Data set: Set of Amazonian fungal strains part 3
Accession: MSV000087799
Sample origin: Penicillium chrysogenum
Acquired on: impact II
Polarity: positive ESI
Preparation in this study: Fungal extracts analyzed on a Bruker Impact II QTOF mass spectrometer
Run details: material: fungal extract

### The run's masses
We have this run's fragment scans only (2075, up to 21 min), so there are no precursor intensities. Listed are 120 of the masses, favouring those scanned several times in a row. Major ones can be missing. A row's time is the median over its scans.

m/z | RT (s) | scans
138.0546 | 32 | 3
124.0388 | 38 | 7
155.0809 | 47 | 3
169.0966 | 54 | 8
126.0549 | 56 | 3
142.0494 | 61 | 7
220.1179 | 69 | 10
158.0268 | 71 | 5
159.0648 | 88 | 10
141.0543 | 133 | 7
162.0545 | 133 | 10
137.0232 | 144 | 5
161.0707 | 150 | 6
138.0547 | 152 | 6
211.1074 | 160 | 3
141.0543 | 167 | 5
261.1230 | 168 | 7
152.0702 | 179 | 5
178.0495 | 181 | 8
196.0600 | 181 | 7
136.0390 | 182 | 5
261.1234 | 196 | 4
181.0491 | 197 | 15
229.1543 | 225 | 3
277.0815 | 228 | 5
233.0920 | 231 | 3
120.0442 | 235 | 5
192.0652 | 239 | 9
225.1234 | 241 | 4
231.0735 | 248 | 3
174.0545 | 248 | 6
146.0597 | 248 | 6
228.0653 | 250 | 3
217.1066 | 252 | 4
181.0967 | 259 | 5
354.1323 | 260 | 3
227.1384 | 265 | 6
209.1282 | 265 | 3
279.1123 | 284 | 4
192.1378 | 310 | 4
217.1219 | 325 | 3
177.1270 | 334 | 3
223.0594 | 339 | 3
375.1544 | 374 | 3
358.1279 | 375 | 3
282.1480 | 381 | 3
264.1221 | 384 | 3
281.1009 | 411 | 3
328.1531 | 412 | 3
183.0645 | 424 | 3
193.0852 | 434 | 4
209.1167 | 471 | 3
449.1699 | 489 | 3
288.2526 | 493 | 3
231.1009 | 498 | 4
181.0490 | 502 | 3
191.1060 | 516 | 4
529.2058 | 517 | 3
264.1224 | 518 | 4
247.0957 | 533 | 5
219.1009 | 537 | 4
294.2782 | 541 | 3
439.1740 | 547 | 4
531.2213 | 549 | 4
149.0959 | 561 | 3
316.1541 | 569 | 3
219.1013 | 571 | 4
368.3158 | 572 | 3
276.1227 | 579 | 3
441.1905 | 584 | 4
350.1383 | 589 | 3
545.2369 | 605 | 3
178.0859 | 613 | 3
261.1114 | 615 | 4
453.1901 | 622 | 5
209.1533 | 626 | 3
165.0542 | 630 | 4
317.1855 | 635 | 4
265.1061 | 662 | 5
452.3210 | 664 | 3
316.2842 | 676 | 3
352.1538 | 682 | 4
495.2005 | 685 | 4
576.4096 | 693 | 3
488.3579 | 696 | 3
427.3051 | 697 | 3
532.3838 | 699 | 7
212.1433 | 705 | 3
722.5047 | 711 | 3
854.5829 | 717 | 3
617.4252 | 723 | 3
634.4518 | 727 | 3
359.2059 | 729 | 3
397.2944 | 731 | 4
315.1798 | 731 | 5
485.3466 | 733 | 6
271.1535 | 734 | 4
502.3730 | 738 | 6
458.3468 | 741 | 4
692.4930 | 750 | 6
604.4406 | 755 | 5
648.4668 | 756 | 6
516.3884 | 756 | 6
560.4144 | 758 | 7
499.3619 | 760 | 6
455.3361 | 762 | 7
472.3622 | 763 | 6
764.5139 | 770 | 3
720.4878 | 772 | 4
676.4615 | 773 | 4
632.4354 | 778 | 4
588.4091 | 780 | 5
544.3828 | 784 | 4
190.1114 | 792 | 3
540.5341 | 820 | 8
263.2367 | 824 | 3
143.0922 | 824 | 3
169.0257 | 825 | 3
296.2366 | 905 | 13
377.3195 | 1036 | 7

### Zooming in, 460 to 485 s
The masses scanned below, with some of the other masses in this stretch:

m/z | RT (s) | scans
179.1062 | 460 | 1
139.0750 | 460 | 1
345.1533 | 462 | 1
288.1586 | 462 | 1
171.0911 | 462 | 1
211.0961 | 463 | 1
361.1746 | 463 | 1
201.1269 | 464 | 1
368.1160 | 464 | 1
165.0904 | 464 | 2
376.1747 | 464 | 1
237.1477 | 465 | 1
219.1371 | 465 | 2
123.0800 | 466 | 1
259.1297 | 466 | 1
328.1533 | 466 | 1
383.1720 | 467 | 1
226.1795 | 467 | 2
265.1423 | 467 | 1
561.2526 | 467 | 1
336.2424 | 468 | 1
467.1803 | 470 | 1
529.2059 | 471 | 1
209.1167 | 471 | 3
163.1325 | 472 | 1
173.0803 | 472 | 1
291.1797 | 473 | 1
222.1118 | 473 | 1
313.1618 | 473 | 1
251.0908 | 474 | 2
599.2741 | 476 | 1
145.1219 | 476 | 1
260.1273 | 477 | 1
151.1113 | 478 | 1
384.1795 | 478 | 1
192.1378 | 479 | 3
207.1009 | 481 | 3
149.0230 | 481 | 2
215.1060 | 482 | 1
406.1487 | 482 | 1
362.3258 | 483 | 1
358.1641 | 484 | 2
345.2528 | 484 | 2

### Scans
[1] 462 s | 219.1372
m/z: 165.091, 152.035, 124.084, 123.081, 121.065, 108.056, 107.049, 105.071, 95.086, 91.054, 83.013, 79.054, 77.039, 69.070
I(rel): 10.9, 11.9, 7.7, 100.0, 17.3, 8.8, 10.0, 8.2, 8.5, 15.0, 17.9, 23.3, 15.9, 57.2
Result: The ion is C14H19O2+. (p = 1.00).
Assigned peaks: m/z 69.070 C5H9+ | m/z 77.039 C6H5+ | m/z 79.054 C6H7+ | m/z 83.013 C4H3O2+ | m/z 91.054 C7H7+ | m/z 95.086 C7H11+ | m/z 105.071 C8H9+ | m/z 107.049 C7H7O+ | m/z 121.065 C8H9O+ (C6H10O lost) | m/z 123.081 C8H11O+ (C6H8O lost) | m/z 165.091 C10H13O2+ (C4H6 lost)

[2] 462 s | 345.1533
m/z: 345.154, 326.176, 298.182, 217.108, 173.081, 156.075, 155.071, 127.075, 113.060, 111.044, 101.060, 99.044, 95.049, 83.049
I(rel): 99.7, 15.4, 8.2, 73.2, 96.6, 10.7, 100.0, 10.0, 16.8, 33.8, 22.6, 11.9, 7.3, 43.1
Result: The ion is C16H25O8+. (p = 0.92).
Assigned peaks: m/z 83.049 C5H7O+ | m/z 95.049 C6H7O+ | m/z 99.044 C5H7O2+ | m/z 101.060 C5H9O2+ | m/z 111.044 C6H7O2+ | m/z 113.060 C6H9O2+ | m/z 127.075 C7H11O2+ | m/z 155.071 C8H11O3+ | m/z 173.081 C8H13O4+ | m/z 217.108 C10H17O5+ | m/z 345.154 precursor

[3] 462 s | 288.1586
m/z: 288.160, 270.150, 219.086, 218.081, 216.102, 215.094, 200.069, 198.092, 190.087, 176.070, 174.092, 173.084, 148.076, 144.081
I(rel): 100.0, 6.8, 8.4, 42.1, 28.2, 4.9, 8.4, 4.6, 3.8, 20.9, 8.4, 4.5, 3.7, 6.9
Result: Likely formula C17H21NO3 ([M+H]+, ion C17H22NO3+). (p = 0.87).
Assigned peaks: m/z 144.081 C10H10N+ | m/z 148.076 C9H10NO+ | m/z 173.084 C11H11NO+• | m/z 174.092 C11H12NO+ | m/z 176.070 C10H10NO2+ | m/z 190.087 C11H12NO2+ (C6H10O lost) | m/z 198.092 C13H12NO+ (C4H10O2 lost) | m/z 215.094 C13H13NO2+• | m/z 216.102 C13H14NO2+ (C4H8O lost) | m/z 218.081 C12H12NO3+ (C5H10 lost) | m/z 270.150 C17H20NO2+ (H2O lost) | m/z 288.160 precursor

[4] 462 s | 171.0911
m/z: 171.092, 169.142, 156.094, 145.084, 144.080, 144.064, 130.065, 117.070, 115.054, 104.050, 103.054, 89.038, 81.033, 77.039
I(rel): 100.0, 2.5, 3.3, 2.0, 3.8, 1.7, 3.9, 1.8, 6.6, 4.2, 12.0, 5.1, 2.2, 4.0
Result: The ion is C11H11N2+. (p = 0.98).
Assigned peaks: m/z 77.039 C6H5+ (C5H6N2 lost) | m/z 89.038 C7H5+ (C4H6N2 lost) | m/z 103.054 C8H7+ (C3H4N2 lost) | m/z 104.050 C7H6N+ (C4H5N lost) | m/z 115.054 C9H7+ (C2H4N2 lost) | m/z 117.070 C9H9+ (C2H2N2 lost) | m/z 130.065 C9H8N+ (C2H3N lost) | m/z 144.080 C10H10N+ (HCN lost) | m/z 171.092 precursor

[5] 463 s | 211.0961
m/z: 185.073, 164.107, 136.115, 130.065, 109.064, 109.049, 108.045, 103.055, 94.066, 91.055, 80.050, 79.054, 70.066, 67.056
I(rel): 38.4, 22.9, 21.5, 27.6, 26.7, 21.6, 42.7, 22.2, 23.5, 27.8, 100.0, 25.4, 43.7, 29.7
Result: Mass differences fit C5H8O4 to 79.054. Small ions: 130.065 C9H8N+, 103.055 C8H7+, 91.055 C7H7+, 80.050 C5H6N+, 79.054 C6H7+, 70.066 C4H8N+.

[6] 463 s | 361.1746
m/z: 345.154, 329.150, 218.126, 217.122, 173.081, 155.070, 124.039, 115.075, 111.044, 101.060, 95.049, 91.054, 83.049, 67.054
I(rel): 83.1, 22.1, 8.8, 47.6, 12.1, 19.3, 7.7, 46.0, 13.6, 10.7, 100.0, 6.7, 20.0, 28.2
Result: Mass differences fit CH4O to 329.150. Small ions: 91.054 C7H7+, 67.054 C5H7+.

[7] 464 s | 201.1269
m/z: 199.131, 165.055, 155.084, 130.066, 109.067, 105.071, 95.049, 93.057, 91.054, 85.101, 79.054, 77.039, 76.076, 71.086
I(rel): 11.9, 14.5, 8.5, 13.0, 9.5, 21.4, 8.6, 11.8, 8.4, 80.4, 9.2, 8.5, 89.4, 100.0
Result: Best ion formula, uncertain: C14H17O+. (p = 0.68).
Assigned peaks: m/z 71.086 C5H11+ | m/z 77.039 C6H5+ | m/z 79.054 C6H7+ | m/z 85.101 C6H13+ | m/z 91.054 C7H7+ | m/z 95.049 C6H7O+ | m/z 105.071 C8H9+ (C6H8O lost)

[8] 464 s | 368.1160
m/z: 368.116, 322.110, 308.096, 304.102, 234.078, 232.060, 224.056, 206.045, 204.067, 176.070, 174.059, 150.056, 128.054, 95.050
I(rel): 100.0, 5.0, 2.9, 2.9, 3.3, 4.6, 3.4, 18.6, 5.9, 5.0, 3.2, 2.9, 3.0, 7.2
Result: Mass differences fit C2H4O2 to 308.096, CH2O2 + H2O to 304.102. Small ions: 95.050 C6H7O+.

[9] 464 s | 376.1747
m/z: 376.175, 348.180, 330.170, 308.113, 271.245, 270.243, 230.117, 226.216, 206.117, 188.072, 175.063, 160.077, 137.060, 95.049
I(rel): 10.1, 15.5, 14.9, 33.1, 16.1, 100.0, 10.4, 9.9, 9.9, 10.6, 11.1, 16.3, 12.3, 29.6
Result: Best ion formula, uncertain: C20H26NO6+. (p = 0.64).
Assigned peaks: m/z 95.049 C6H7O+ | m/z 137.060 C8H9O2+ | m/z 160.077 C10H10NO+ | m/z 175.063 C10H9NO2+• | m/z 188.072 C11H10NO2+ | m/z 206.117 C12H16NO2+ | m/z 230.117 C14H16NO2+ | m/z 308.113 C15H18NO6+ (C5H8 lost) | m/z 330.170 C19H24NO4+ (CH2O2 lost) | m/z 348.180 C19H26NO5+ (CO lost) | m/z 376.175 precursor

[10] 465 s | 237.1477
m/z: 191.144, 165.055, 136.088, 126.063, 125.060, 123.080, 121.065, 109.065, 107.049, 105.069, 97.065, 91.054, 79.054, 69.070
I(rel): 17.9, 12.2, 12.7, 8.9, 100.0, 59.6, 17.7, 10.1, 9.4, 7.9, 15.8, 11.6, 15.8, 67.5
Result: The ion is C14H21O3+. (p = 1.00).
Assigned peaks: m/z 69.070 C5H9+ | m/z 79.054 C6H7+ | m/z 91.054 C7H7+ | m/z 97.065 C6H9O+ | m/z 105.069 C8H9+ | m/z 107.049 C7H7O+ | m/z 109.065 C7H9O+ | m/z 121.065 C8H9O+ | m/z 123.080 C8H11O+ | m/z 125.060 C7H9O2+ | m/z 136.088 C9H12O+• | m/z 165.055 C9H9O3+ (C5H12 lost) | m/z 191.144 C13H19O+ (CH2O2 lost)

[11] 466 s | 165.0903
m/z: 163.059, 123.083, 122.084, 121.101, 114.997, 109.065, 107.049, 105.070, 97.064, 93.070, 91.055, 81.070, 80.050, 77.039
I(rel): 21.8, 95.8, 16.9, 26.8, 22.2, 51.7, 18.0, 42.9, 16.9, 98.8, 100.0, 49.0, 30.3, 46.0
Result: The ion is C10H13O2+. (p = 1.00).
Chance of each structure for C10H12O2 [M+H]+: 1-phenylethyl acetate, CC(=O)OC(C)c1ccccc1: 13% | 3-Phenylbutanoic acid, CC(CC(=O)O)c1ccccc1: 8% | other: 79%
Assigned peaks: m/z 77.039 C6H5+ (C4H8O2 lost) | m/z 81.070 C6H9+ (C4H4O2 lost) | m/z 91.055 C7H7+ (C3H6O2 lost) | m/z 93.070 C7H9+ (C3H4O2 lost) | m/z 105.070 C8H9+ (C2H4O2 lost) | m/z 107.049 C7H7O+ (C3H6O lost) | m/z 109.065 C7H9O+ (C3H4O lost) | m/z 121.101 C9H13+ (CO2 lost)

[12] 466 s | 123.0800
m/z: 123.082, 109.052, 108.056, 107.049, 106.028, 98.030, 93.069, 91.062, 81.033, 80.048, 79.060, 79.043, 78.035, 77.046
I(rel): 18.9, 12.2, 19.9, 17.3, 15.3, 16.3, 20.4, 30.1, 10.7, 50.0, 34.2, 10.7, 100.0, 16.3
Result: Best ion formula, uncertain: C8H11O+. Some main peaks are unassigned, so the spectrum may be mixed.

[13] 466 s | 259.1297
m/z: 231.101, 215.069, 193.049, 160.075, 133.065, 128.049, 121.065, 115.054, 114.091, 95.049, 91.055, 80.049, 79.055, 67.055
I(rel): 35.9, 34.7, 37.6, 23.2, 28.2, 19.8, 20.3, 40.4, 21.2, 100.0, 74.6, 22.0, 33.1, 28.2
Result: Best ion formula, uncertain: C14H20NaO3+.

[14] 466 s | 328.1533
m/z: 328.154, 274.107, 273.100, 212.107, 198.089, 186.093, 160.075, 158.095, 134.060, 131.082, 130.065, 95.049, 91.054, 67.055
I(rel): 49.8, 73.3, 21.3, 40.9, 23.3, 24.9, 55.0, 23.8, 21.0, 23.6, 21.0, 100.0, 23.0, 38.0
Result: Likely formula C19H21NO4 ([M+H]+, ion C19H22NO4+). (p = 0.84).
Assigned peaks: m/z 67.055 C5H7+ | m/z 91.054 C7H7+ | m/z 95.049 C6H7O+ | m/z 130.065 C9H8N+ | m/z 134.060 C8H8NO+ | m/z 160.075 C10H10NO+ | m/z 198.089 C10H14O4+• | m/z 212.107 C14H14NO+ | m/z 273.100 C15H15NO4+• | m/z 274.107 C15H16NO4+ (C4H6 lost) | m/z 328.154 precursor

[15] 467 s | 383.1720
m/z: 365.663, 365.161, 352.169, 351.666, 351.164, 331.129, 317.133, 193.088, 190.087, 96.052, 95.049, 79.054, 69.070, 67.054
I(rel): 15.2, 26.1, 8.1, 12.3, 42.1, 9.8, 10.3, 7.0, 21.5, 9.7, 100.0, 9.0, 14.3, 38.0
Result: Formula candidates: C25H23N2O2+ 0.26. Small ions: 79.054 C6H7+, 69.070 C5H9+, 67.054 C5H7+.

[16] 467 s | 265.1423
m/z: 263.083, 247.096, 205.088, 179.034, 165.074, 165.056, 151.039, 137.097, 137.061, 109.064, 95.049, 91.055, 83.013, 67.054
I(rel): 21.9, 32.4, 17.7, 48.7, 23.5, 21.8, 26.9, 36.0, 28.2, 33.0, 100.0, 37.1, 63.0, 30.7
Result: The ion is C15H21O4+. (p = 0.98).
Chance of each structure for C15H20O4 [M+H]+: Curcolonol, Cc1coc2c1C(=O)C1C(C)(O)CCC(O)C1(C)C2: 10% | COc1ccc(C23OCC(C(C)C)(CO2)CO3)cc1: 4% | other: 86%
Assigned peaks: m/z 67.054 C5H7+ | m/z 83.013 C4H3O2+ | m/z 91.055 C7H7+ | m/z 95.049 C6H7O+ | m/z 109.064 C7H9O+ | m/z 137.097 C9H13O+ | m/z 151.039 C8H7O3+ | m/z 165.056 C9H9O3+ | m/z 179.034 C9H7O4+ (C6H14 lost)

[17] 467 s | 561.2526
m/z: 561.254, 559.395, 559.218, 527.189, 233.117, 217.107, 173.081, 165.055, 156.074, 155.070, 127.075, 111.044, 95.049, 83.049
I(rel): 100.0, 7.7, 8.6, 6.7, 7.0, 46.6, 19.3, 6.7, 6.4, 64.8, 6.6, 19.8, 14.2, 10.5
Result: Formula candidates: C26H41O13+ 0.41. Small ions: 111.044 C6H7O2+.

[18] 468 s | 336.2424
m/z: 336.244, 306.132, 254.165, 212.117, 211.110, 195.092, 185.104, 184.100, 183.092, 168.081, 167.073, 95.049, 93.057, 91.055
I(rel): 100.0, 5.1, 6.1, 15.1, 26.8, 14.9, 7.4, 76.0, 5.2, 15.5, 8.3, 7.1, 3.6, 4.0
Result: Formula candidates: C22H30N3+ 0.35. Small ions: 91.055 C7H7+.

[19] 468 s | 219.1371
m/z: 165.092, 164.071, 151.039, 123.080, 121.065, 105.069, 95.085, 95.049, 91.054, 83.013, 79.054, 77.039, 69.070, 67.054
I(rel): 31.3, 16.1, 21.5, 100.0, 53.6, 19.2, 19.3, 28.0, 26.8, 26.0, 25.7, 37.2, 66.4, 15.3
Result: The ion is C14H19O2+. (p = 1.00).
Assigned peaks: m/z 67.054 C5H7+ | m/z 69.070 C5H9+ | m/z 77.039 C6H5+ | m/z 79.054 C6H7+ | m/z 83.013 C4H3O2+ | m/z 91.054 C7H7+ | m/z 95.049 C6H7O+ | m/z 95.085 C7H11+ | m/z 105.069 C8H9+ | m/z 121.065 C8H9O+ (C6H10O lost) | m/z 123.080 C8H11O+ (C6H8O lost)

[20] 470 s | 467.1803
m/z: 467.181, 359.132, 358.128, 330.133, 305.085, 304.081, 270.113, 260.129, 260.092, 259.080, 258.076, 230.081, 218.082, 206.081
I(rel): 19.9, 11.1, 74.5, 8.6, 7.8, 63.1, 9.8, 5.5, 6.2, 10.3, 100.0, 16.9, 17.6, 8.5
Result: Likely formula C25H26N2O7 ([M+H]+, ion C25H27N2O7+). (p = 0.85).
Assigned peaks: m/z 206.081 C11H12NO3+ | m/z 218.082 C12H12NO3+ | m/z 230.081 C13H12NO3+ | m/z 258.076 C14H12NO4+ | m/z 260.092 C14H14NO4+ | m/z 260.129 C15H18NO3+ | m/z 270.113 C16H16NO3+ | m/z 304.081 C15H14NO6+ | m/z 330.133 C18H20NO5+ | m/z 358.128 C19H20NO6+ | m/z 467.181 precursor

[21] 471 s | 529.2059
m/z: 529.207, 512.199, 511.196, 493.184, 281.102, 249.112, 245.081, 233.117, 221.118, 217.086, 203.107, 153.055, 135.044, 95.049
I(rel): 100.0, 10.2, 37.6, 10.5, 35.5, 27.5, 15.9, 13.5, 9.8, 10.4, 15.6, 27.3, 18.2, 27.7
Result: Best ion formula, uncertain: C28H33O10+. (p = 0.83).
Assigned peaks: m/z 95.049 C6H7O+ | m/z 135.044 C8H7O2+ | m/z 153.055 C8H9O3+ | m/z 203.107 C13H15O2+ | m/z 217.086 C13H13O3+ | m/z 221.118 C13H17O3+ | m/z 233.117 C14H17O3+ | m/z 245.081 C14H13O4+ | m/z 249.112 C14H17O4+ | m/z 281.102 C14H17O6+ | m/z 493.184 C28H29O8+ (2 H2O lost) | m/z 511.196 C28H31O9+ (H2O lost)

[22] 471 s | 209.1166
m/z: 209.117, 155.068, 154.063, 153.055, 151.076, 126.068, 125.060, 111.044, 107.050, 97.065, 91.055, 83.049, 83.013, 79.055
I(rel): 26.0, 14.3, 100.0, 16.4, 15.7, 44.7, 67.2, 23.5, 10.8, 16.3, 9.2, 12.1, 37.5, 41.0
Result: Likely formula C12H16O3 ([M+H]+, ion C12H17O3+). (p = 0.97).
Assigned peaks: m/z 79.055 C6H7+ | m/z 83.013 C4H3O2+ | m/z 83.049 C5H7O+ | m/z 91.055 C7H7+ | m/z 97.065 C6H9O+ | m/z 107.050 C7H7O+ | m/z 111.044 C6H7O2+ (C6H10O lost) | m/z 125.060 C7H9O2+ (C5H8O lost) | m/z 151.076 C9H11O2+ (C3H6O lost) | m/z 153.055 C8H9O3+ (C4H8 lost) | m/z 154.063 C8H10O3+• | m/z 209.117 precursor

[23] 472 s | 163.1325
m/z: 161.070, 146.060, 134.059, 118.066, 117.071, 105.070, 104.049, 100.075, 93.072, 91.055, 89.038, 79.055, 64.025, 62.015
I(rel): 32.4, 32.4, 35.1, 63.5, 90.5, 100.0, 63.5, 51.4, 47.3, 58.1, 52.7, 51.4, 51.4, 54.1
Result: Best ion formula, uncertain: C8H19O3+. Another ion of the same compound would help confirm this.

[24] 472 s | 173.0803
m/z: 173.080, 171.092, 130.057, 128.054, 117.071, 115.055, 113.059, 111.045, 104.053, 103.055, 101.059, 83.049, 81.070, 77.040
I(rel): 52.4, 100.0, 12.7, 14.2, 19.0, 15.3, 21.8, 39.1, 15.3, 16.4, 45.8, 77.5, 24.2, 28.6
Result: The ion is C8H13O4+.

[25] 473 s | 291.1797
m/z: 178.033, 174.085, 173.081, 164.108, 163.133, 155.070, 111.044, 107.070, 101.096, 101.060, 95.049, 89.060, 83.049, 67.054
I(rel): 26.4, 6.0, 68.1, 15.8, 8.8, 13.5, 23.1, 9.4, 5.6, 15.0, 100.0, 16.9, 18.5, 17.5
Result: Best ion formula, uncertain: C14H27O6+. (p = 0.58).
Chance of each structure for C14H26O6 [M+H]+: bis(2-ethoxyethyl) hexanedioate, CCOCCOC(=O)CCCCC(=O)OCCOCC: 14% | 6-[2-(2-butoxyethoxy)ethoxy]-6-oxohexanoic acid, CCCCOCCOCCOC(=O)CCCCC(=O)O: 12% | 6-[2-[2-(2-methylpropoxy)ethoxy]ethoxy]-6-oxohexanoic acid, CC(C)COCCOCCOC(=O)CCCCC(=O)O: 11% | 1-O-butyl 6-O-[2-(2-hydroxyethoxy)ethyl] hexanedioate, CCCCOC(=O)CCCCC(=O)OCCOCCO: 4% | other: 59%
Assigned peaks: m/z 67.054 C5H7+ | m/z 83.049 C5H7O+ | m/z 89.060 C4H9O2+ | m/z 95.049 C6H7O+ | m/z 101.060 C5H9O2+ | m/z 101.096 C6H13O+ | m/z 107.070 C4H11O3+ | m/z 111.044 C6H7O2+ | m/z 155.070 C8H11O3+ | m/z 163.133 C8H19O3+ | m/z 173.081 C8H13O4+

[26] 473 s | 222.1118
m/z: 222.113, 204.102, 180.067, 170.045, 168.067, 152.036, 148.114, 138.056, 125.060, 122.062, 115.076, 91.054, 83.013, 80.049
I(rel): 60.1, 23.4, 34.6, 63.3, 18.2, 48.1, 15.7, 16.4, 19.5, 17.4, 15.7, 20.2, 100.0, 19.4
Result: The ion is C12H16NO3+. (p = 0.95).
Assigned peaks: m/z 80.049 C5H6N+ | m/z 83.013 C4H3O2+ | m/z 91.054 C7H7+ | m/z 115.076 C6H11O2+ | m/z 125.060 C7H9O2+ (C5H7NO lost) | m/z 180.067 C9H10NO3+ (C3H6 lost) | m/z 204.102 C12H14NO2+ (H2O lost)

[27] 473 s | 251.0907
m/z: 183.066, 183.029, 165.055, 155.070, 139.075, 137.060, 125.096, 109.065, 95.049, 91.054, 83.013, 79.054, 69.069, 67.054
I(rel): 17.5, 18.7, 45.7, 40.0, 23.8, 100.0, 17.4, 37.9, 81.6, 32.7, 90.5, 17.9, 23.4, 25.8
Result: Likely formula C13H14O5 ([M+H]+, ion C13H15O5+). (p = 0.85).
Assigned peaks: m/z 67.054 C5H7+ | m/z 69.069 C5H9+ | m/z 79.054 C6H7+ | m/z 83.013 C4H3O2+ | m/z 91.054 C7H7+ | m/z 95.049 C6H7O+ | m/z 109.065 C7H9O+ | m/z 137.060 C8H9O2+ | m/z 139.075 C8H11O2+ | m/z 155.070 C8H11O3+ (C5H4O2 lost) | m/z 165.055 C9H9O3+ (C4H6O2 lost) | m/z 183.029 C8H7O5+ (C5H8 lost) | m/z 183.066 C9H11O4+ (C4H4O lost)

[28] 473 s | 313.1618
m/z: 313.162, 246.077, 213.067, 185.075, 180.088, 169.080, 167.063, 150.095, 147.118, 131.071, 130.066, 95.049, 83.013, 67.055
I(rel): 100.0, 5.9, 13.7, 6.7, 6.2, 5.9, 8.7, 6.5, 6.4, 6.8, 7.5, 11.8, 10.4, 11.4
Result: Small ions: 147.118 C11H15+, 131.071 C6H11O3+, 83.013 C4H3O2+, 67.055 C5H7+.

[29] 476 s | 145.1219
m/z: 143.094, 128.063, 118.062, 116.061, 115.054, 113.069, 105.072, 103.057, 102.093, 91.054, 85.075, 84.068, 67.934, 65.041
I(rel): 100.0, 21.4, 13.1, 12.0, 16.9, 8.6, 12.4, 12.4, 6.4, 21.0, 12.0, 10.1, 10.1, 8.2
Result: Best ion formula, uncertain: C8H17O2+. Some main peaks are unassigned, so the spectrum may be mixed.

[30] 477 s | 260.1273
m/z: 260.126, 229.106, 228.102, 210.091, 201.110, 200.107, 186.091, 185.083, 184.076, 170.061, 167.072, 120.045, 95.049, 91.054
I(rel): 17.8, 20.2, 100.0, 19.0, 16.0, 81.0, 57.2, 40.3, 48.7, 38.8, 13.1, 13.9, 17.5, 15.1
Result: Level 4: C15H17NO3 | [M+H]+.
Assigned peaks: m/z 91.054 C7H7+ | m/z 95.049 C6H7O+ | m/z 120.045 C7H6NO+ | m/z 170.061 C11H8NO+ (C4H10O2 lost) | m/z 184.076 C12H10NO+ (C3H8O2 lost) | m/z 185.083 C12H11NO+• | m/z 186.091 C12H12NO+ (C3H6O2 lost) | m/z 200.107 C13H14NO+ (C2H4O2 lost) | m/z 210.091 C14H12NO+ | m/z 228.102 C14H14NO2+ (CH4O lost) | m/z 260.126 precursor

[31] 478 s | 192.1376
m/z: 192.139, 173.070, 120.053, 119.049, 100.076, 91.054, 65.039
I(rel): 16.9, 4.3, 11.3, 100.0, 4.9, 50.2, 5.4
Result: The ion is C12H18NO+. (p = 1.00). Likely class: Benzene and substituted derivatives.
Assigned peaks: m/z 65.039 C5H5+ | m/z 91.054 C7H7+ | m/z 100.076 C5H10NO+ (C7H8 lost) | m/z 119.049 C8H7O+ (C4H11N lost) | m/z 192.139 precursor

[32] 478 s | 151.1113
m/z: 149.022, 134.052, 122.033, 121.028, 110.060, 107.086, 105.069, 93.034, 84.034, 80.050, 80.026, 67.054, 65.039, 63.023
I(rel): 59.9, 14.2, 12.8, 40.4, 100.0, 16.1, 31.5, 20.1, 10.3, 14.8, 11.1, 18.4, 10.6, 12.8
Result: The ion is C10H15O+. Some main peaks are unassigned, so the spectrum may be mixed.

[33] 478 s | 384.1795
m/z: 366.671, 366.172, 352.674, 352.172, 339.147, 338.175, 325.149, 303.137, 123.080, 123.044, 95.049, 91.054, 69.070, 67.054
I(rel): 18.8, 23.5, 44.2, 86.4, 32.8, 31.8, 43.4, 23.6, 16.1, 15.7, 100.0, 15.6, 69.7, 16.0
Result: Likely formula C22H25NO5 ([M+H]+, ion C22H26NO5+). (p = 0.80).
Assigned peaks: m/z 67.054 C5H7+ | m/z 69.070 C5H9+ | m/z 91.054 C7H7+ | m/z 95.049 C6H7O+ | m/z 123.044 C7H7O2+ | m/z 123.080 C8H11O+ | m/z 303.137 C21H19O2+ | m/z 338.175 C21H24NO3+ (CH2O2 lost) | m/z 339.147 C20H21NO4+• | m/z 366.172 C22H24NO4+ (H2O lost)

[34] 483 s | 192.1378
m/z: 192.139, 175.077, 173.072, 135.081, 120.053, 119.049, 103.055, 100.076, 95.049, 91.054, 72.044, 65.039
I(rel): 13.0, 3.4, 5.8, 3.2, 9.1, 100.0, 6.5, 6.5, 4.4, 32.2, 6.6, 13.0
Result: The ion is C12H18NO+. (p = 1.00).
Assigned peaks: m/z 65.039 C5H5+ | m/z 72.044 C3H6NO+ | m/z 91.054 C7H7+ | m/z 95.049 C6H7O+ (C6H11N lost) | m/z 100.076 C5H10NO+ (C7H8 lost) | m/z 103.055 C8H7+ (C4H11NO lost) | m/z 119.049 C8H7O+ (C4H11N lost) | m/z 192.139 precursor

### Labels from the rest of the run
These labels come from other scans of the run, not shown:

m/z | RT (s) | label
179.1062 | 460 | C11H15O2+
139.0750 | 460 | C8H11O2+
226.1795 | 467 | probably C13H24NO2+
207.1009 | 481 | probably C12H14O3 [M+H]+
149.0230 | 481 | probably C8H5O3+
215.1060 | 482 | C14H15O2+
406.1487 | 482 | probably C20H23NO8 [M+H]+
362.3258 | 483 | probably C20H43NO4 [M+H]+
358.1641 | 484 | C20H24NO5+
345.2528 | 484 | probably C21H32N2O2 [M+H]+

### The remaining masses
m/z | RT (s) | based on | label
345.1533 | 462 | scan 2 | C16H25O8+
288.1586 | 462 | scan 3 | probably C17H21NO3 [M+H]+
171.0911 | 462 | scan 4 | C11H11N2+
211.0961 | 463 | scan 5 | no label
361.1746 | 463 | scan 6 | no label
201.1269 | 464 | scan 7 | tentatively C14H17O+
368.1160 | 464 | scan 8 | no label
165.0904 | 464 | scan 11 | C10H13O2+
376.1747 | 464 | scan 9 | tentatively C20H26NO6+
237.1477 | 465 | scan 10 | C14H21O3+
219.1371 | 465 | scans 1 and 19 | C14H19O2+
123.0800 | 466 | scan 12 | tentatively C8H11O+ (the spectrum may be mixed)
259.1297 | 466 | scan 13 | tentatively C14H20NaO3+
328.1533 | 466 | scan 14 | probably C19H21NO4 [M+H]+
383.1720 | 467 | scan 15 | no label
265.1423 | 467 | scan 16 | C15H21O4+
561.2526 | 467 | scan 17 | no label
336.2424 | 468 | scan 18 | no label
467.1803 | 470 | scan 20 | probably C25H26N2O7 [M+H]+
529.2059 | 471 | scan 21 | tentatively C28H33O10+
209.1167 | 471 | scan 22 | probably C12H16O3 [M+H]+
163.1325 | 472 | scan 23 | tentatively C8H19O3+
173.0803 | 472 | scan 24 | probably C8H13O4+
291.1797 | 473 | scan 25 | tentatively C14H27O6+
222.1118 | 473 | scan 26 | C12H16NO3+
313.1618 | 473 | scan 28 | no label
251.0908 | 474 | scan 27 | probably C13H14O5 [M+H]+
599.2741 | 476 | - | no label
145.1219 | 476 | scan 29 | tentatively C8H17O2+ (the spectrum may be mixed)
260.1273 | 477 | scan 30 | probably C15H17NO3 [M+H]+
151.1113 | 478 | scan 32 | probably C10H15O+ (the spectrum may be mixed)
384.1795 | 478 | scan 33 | probably C22H25NO5 [M+H]+
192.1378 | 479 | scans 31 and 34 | C12H18NO+